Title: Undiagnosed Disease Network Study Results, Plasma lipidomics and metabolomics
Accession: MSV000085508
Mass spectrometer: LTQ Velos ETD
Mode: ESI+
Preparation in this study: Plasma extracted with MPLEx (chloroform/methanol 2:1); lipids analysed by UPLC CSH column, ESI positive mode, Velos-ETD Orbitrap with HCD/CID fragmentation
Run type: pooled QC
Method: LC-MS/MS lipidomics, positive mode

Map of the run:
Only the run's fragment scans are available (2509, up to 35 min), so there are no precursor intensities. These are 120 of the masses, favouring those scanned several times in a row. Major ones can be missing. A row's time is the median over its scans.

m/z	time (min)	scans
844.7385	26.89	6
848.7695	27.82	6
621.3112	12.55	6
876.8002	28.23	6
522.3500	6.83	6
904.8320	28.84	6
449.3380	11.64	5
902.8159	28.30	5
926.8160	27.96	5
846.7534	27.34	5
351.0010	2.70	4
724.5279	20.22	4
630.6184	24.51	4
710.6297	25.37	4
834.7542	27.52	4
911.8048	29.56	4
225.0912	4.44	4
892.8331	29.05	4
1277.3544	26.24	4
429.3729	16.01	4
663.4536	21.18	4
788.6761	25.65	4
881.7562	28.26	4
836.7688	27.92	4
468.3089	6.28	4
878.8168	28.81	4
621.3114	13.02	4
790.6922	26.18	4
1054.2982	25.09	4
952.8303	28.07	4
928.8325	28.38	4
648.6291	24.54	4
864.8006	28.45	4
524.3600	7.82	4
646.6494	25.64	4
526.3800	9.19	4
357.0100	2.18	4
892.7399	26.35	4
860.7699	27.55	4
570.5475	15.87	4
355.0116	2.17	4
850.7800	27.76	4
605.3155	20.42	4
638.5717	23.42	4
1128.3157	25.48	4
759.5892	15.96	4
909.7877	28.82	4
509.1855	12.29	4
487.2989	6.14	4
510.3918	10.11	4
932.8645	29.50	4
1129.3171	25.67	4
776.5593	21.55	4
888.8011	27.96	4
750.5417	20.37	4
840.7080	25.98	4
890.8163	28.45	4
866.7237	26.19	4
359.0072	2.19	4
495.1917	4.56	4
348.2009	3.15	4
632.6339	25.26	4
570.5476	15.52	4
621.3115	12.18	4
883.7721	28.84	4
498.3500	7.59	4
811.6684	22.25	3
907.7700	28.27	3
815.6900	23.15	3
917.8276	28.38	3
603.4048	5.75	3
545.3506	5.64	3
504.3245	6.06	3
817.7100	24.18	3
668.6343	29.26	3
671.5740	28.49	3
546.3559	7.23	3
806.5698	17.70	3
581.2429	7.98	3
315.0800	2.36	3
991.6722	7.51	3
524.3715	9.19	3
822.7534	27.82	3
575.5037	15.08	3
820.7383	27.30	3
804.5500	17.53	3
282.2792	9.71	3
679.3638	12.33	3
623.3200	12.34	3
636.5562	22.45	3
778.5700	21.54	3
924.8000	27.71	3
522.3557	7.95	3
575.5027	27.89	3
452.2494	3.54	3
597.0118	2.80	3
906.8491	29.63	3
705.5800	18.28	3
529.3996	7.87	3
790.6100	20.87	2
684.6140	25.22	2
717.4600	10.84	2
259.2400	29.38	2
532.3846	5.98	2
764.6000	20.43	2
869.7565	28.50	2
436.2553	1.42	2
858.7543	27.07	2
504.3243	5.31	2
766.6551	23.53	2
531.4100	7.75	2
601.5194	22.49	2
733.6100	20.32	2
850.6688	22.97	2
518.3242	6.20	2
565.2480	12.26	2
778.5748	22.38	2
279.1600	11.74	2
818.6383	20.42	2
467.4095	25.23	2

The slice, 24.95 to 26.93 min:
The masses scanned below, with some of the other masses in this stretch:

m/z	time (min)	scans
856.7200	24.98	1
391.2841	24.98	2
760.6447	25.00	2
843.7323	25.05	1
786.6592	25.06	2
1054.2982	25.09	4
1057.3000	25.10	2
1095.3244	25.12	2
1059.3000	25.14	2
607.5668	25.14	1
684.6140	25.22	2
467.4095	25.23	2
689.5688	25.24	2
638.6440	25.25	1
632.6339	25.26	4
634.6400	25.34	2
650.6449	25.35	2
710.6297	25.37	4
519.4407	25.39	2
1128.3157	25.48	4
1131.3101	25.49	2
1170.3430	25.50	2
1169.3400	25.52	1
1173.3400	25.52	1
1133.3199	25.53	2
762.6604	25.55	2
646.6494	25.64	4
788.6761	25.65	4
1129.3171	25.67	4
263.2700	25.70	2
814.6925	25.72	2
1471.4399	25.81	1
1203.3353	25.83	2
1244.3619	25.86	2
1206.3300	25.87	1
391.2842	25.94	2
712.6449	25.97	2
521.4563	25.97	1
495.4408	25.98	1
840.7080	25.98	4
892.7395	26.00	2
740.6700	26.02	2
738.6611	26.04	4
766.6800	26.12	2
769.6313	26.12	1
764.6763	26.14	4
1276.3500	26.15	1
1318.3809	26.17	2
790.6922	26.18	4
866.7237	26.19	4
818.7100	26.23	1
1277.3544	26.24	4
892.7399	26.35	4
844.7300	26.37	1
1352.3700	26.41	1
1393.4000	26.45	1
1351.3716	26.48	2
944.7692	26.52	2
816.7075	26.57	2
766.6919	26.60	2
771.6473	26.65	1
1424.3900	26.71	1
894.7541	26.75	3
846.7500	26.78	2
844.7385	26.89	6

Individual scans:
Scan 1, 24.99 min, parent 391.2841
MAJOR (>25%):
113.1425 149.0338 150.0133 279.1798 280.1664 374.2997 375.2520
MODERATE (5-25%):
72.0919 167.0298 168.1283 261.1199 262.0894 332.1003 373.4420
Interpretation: Best ion formula, uncertain: C24H39O4+. Some main peaks are unassigned, so the spectrum may be mixed.

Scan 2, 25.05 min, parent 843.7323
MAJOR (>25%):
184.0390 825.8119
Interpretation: Best ion formula, uncertain: C49H100N2O6P+. This scan alone may not settle the call.

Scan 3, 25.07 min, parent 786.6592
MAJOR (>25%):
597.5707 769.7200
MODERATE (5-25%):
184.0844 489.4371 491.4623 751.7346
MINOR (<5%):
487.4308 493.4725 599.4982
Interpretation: The ion is C49H88NO6+. This scan alone may not settle the call. Some main peaks are unassigned, so the spectrum may be mixed.

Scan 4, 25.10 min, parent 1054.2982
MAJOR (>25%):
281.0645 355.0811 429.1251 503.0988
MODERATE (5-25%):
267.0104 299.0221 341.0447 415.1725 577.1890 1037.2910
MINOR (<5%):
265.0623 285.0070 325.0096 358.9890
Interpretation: Reads as siloxane background ion. This scan alone may not settle the call.

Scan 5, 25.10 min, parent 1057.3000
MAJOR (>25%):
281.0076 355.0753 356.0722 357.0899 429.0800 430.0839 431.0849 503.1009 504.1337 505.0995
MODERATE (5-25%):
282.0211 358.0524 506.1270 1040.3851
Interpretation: Reads as siloxane background ion. This scan alone may not settle the call.

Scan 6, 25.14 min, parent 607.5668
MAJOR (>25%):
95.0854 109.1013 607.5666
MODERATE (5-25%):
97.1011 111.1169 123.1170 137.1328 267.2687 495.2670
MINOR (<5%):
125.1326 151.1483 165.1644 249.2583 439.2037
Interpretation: The ion is C39H75O4+.
Annotated peaks:
95.0854 = C7H11+
97.1011 = C7H13+
109.1013 = C8H13+
111.1169 = C8H15+
123.1170 = C9H15+
125.1326 = C9H17+
137.1328 = C10H17+
151.1483 = C11H19+
165.1644 = C12H21+
249.2583 = C18H33+
267.2687 = C18H35O+
607.5666 = C39H75O4+ precursor

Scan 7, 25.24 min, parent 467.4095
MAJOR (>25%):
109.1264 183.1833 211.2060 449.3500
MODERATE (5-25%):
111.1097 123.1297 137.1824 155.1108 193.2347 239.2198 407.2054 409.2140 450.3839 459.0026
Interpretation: Best ion formula, uncertain: C29H55O4+. Possibly formed in the source.

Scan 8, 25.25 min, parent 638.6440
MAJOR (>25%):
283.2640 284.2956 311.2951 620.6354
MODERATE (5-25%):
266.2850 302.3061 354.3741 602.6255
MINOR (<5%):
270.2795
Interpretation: Likely the lipid Cer 41:0;O2 (C41H83NO3, [M+H]+).
Annotated peaks:
266.2850 = C18H36N+
283.2640 = C18H35O2+
284.2956 = C18H38NO+
302.3061 = C18H40NO2+
311.2951 = C20H39O2+
354.3741 = C23H48NO+
602.6255 = C41H80NO+
620.6354 = C41H82NO2+

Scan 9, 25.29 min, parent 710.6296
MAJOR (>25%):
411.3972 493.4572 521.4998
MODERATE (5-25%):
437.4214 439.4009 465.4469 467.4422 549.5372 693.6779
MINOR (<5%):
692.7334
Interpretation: The ion is C43H84NO6+. This scan alone may not settle the call.

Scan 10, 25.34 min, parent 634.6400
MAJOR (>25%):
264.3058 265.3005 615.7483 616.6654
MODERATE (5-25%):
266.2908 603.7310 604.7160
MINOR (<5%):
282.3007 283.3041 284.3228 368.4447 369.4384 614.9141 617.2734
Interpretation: Best ion formula, uncertain: C42H82NO2+. What was isolated is the M+2 isotope of that ion.

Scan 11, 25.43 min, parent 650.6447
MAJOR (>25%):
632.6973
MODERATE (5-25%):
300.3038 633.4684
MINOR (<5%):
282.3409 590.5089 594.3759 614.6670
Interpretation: The ion is C42H84NO3+. This scan alone may not settle the call. Some main peaks are unassigned, so the spectrum may be mixed.

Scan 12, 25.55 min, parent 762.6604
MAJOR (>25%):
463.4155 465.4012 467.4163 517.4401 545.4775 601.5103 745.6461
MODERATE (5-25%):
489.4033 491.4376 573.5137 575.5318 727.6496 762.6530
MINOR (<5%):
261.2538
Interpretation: The ion is C47H88NO6+. This scan alone may not settle the call.

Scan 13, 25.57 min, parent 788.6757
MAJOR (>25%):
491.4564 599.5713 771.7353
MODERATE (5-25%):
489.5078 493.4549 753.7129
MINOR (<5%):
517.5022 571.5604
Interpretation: Best ion formula, uncertain: C49H90NO6+. This scan alone may not settle the call. Some main peaks are unassigned, so the spectrum may be mixed.

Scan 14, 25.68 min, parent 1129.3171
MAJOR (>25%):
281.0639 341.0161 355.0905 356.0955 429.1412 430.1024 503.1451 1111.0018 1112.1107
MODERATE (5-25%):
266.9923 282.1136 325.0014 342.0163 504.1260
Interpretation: Reads as siloxane background ion. This scan alone may not settle the call.

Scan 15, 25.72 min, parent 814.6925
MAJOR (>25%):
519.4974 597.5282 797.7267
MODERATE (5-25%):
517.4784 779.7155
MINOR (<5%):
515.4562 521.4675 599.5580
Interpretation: Best ion formula, uncertain: C51H92NO6+. This scan alone may not settle the call. Some main peaks are unassigned, so the spectrum may be mixed.

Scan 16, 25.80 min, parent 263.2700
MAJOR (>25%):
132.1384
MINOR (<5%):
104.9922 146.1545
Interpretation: Best ion formula, uncertain: C14H35N2O2+.
Annotated peaks:
132.1384 = C7H18NO+

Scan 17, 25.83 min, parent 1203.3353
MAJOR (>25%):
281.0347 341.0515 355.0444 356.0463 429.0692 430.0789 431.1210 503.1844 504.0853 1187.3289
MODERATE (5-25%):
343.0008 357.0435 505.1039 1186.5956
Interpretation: Reads as siloxane background ion. This scan alone may not settle the call.

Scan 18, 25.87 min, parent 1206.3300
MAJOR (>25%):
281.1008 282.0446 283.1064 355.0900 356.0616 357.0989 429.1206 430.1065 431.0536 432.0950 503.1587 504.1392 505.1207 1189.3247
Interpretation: Reads as siloxane background ion. This scan alone may not settle the call.

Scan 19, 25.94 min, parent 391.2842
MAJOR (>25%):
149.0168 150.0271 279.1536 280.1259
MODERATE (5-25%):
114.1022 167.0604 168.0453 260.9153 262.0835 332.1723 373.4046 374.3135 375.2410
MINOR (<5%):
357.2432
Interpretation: The ion is C24H39O4+. This scan alone may not settle the call. Some main peaks are unassigned, so the spectrum may be mixed.

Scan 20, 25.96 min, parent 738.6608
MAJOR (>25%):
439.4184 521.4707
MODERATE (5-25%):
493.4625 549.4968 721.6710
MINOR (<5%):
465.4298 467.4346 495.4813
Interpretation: The ion is C45H88NO6+. This scan alone may not settle the call. Some main peaks are unassigned, so the spectrum may be mixed.

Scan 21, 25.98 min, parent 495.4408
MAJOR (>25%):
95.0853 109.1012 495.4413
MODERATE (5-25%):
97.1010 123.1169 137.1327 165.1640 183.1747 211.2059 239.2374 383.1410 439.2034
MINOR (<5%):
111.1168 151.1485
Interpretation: Best ion formula, uncertain: C31H59O4+.
Annotated peaks:
95.0853 = C7H11+
97.1010 = C7H13+
109.1012 = C8H13+
111.1168 = C8H15+
123.1169 = C9H15+
137.1327 = C10H17+
151.1485 = C11H19+
165.1640 = C12H21+
183.1747 = C12H23O+
211.2059 = C14H27O+
239.2374 = C16H31O+
495.4413 = C31H59O4+ precursor

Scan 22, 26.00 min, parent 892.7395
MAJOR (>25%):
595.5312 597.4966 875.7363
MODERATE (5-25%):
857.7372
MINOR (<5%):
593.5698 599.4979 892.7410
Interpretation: Best ion formula, uncertain: C57H98NO6+. This scan alone may not settle the call.
Annotated peaks:
595.5312 = C37H71O5+
875.7363 = C57H97NO5+•
892.7410 = C57H98NO6+ precursor

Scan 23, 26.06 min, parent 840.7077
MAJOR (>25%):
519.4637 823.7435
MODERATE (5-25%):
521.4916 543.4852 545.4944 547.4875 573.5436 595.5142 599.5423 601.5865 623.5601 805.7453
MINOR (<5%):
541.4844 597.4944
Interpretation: Best ion formula, uncertain: C53H94NO6+.
Annotated peaks:
519.4637 = C30H63O6+
521.4916 = C34H65O3+
541.4844 = C33H65O5+
545.4944 = C36H65O3+
547.4875 = C39H63O+
573.5436 = C35H73O5+
599.5423 = C40H71O3+
623.5601 = C39H75O5+

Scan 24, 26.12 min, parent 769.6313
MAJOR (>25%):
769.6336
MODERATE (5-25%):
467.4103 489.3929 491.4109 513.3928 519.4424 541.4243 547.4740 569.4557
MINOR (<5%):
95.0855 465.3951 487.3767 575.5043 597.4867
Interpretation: Ion C47H86NaO6+, likely [M+Na]+ of C47H86O6; structure open.
Annotated peaks:
95.0855 = C7H11+
465.3951 = C29H53O4+
467.4103 = C29H55O4+
491.4109 = C31H55O4+
513.3928 = C31H54NaO4+
519.4424 = C33H59O4+
541.4243 = C33H58NaO4+
547.4740 = C35H63O4+
569.4557 = C35H62NaO4+
597.4867 = C37H66NaO4+
769.6336 = C47H86NaO6+ precursor

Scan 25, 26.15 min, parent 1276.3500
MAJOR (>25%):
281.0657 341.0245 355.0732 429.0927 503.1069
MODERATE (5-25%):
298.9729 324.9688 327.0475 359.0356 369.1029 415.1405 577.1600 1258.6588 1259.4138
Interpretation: Reads as siloxane background ion. This scan alone may not settle the call.

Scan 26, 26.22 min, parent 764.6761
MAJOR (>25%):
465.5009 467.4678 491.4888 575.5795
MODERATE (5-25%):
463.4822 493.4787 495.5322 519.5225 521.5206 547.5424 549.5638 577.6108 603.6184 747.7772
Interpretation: Appears at about the same time as scan 24, and together they fit one molecule, C47H86O6, as [M+Na]+ there and [M+NH4]+ here. The ion is then C47H90NO6+.

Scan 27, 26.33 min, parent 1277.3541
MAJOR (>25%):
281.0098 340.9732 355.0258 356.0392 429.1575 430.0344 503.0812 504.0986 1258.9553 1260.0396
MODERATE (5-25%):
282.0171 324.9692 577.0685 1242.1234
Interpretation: Reads as siloxane background ion. This scan alone may not settle the call.

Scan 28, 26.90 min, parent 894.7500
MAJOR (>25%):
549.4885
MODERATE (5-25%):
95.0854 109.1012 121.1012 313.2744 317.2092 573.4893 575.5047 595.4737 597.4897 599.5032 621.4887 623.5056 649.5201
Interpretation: Level 3: TG 54:7 | C57H96O6 | [M+NH4]+.
Annotated peaks:
95.0854 = C7H11+
109.1012 = C8H13+
121.1012 = C9H13+
313.2744 = C19H37O3+
549.4885 = C35H65O4+
573.4893 = C37H65O4+
575.5047 = C37H67O4+
595.4737 = C39H63O4+
597.4897 = C39H65O4+
599.5032 = C39H67O4+
621.4887 = C41H65O4+
623.5056 = C41H67O4+
649.5201 = C43H69O4+

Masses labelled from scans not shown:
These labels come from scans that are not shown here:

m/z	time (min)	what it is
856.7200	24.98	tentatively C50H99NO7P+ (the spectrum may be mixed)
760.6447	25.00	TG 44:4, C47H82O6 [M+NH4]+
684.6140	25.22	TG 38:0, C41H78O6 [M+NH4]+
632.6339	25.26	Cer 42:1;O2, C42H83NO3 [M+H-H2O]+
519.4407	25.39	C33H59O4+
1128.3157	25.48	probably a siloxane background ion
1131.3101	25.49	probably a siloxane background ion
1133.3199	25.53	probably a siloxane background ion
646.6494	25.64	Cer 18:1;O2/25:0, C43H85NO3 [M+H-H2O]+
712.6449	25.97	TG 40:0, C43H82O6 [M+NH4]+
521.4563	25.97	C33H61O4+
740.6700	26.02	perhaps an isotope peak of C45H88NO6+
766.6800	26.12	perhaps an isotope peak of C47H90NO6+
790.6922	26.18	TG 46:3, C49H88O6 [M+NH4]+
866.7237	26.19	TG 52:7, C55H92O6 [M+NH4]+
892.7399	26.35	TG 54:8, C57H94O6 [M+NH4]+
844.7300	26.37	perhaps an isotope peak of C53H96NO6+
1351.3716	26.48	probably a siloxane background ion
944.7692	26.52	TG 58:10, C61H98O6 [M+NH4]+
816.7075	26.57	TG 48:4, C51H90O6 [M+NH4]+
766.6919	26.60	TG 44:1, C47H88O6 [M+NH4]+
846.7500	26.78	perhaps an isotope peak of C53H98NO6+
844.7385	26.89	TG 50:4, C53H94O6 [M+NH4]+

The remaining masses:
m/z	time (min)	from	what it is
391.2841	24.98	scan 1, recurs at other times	tentatively C24H39O4+ (the spectrum may be mixed) (perhaps background, or a peak's tail)
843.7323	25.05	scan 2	tentatively C49H100N2O6P+
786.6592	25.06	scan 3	probably C49H88NO6+ (the spectrum may be mixed)
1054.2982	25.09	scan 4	probably a siloxane background ion
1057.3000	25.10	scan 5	probably a siloxane background ion
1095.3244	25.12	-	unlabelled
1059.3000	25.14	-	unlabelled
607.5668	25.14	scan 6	C39H75O4+
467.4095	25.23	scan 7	tentatively C29H55O4+
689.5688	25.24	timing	probably [M+Na]+ of the molecule that gives 684.6140 (TG 38:0)
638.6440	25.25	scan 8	likely Cer 41:0;O2, C41H83NO3 [M+H]+
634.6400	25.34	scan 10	perhaps an isotope peak of C42H82NO2+
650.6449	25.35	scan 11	probably C42H84NO3+ (the spectrum may be mixed)
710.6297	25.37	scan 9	probably C43H84NO6+
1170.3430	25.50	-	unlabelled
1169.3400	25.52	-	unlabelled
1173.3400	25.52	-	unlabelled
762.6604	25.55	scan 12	probably C47H88NO6+
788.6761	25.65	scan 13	tentatively C49H90NO6+ (the spectrum may be mixed)
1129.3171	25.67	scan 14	probably a siloxane background ion
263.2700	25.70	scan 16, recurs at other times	tentatively C14H35N2O2+ (perhaps background, or a peak's tail)
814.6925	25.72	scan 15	tentatively C51H92NO6+ (the spectrum may be mixed)
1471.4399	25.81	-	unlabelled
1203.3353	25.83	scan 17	probably a siloxane background ion
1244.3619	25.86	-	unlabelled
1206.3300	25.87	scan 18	probably a siloxane background ion
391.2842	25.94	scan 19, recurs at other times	probably C24H39O4+ (the spectrum may be mixed) (perhaps background, or a peak's tail)
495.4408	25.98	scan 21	tentatively C31H59O4+
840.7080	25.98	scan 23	tentatively C53H94NO6+
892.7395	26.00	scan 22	tentatively C57H98NO6+
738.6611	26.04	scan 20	probably C45H88NO6+ (the spectrum may be mixed)
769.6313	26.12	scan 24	probably C47H86O6 [M+Na]+
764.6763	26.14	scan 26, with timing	probably [M+NH4]+ of the molecule that gives 769.6313 (C47H86O6)
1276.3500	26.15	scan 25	probably a siloxane background ion
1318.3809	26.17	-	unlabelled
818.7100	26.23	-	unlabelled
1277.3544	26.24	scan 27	probably a siloxane background ion
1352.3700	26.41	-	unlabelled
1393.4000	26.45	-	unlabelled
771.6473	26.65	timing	probably [M+Na]+ of the molecule that gives 766.6919 (TG 44:1)
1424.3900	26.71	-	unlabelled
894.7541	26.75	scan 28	TG 54:7, C57H96O6 [M+NH4]+

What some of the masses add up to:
- At 25.22 min, 2 masses probably come from one molecule, TG 38:0 (C41H78O6): 684.6140 [M+NH4]+ and 689.5688 [M+Na]+.
- At 26.12 min, 2 masses probably come from one molecule, C47H86O6: 769.6313 [M+Na]+ and 764.6763 [M+NH4]+.
- At 26.60 min, 2 masses probably come from one molecule, TG 44:1 (C47H88O6): 766.6919 [M+NH4]+ and 771.6473 [M+Na]+.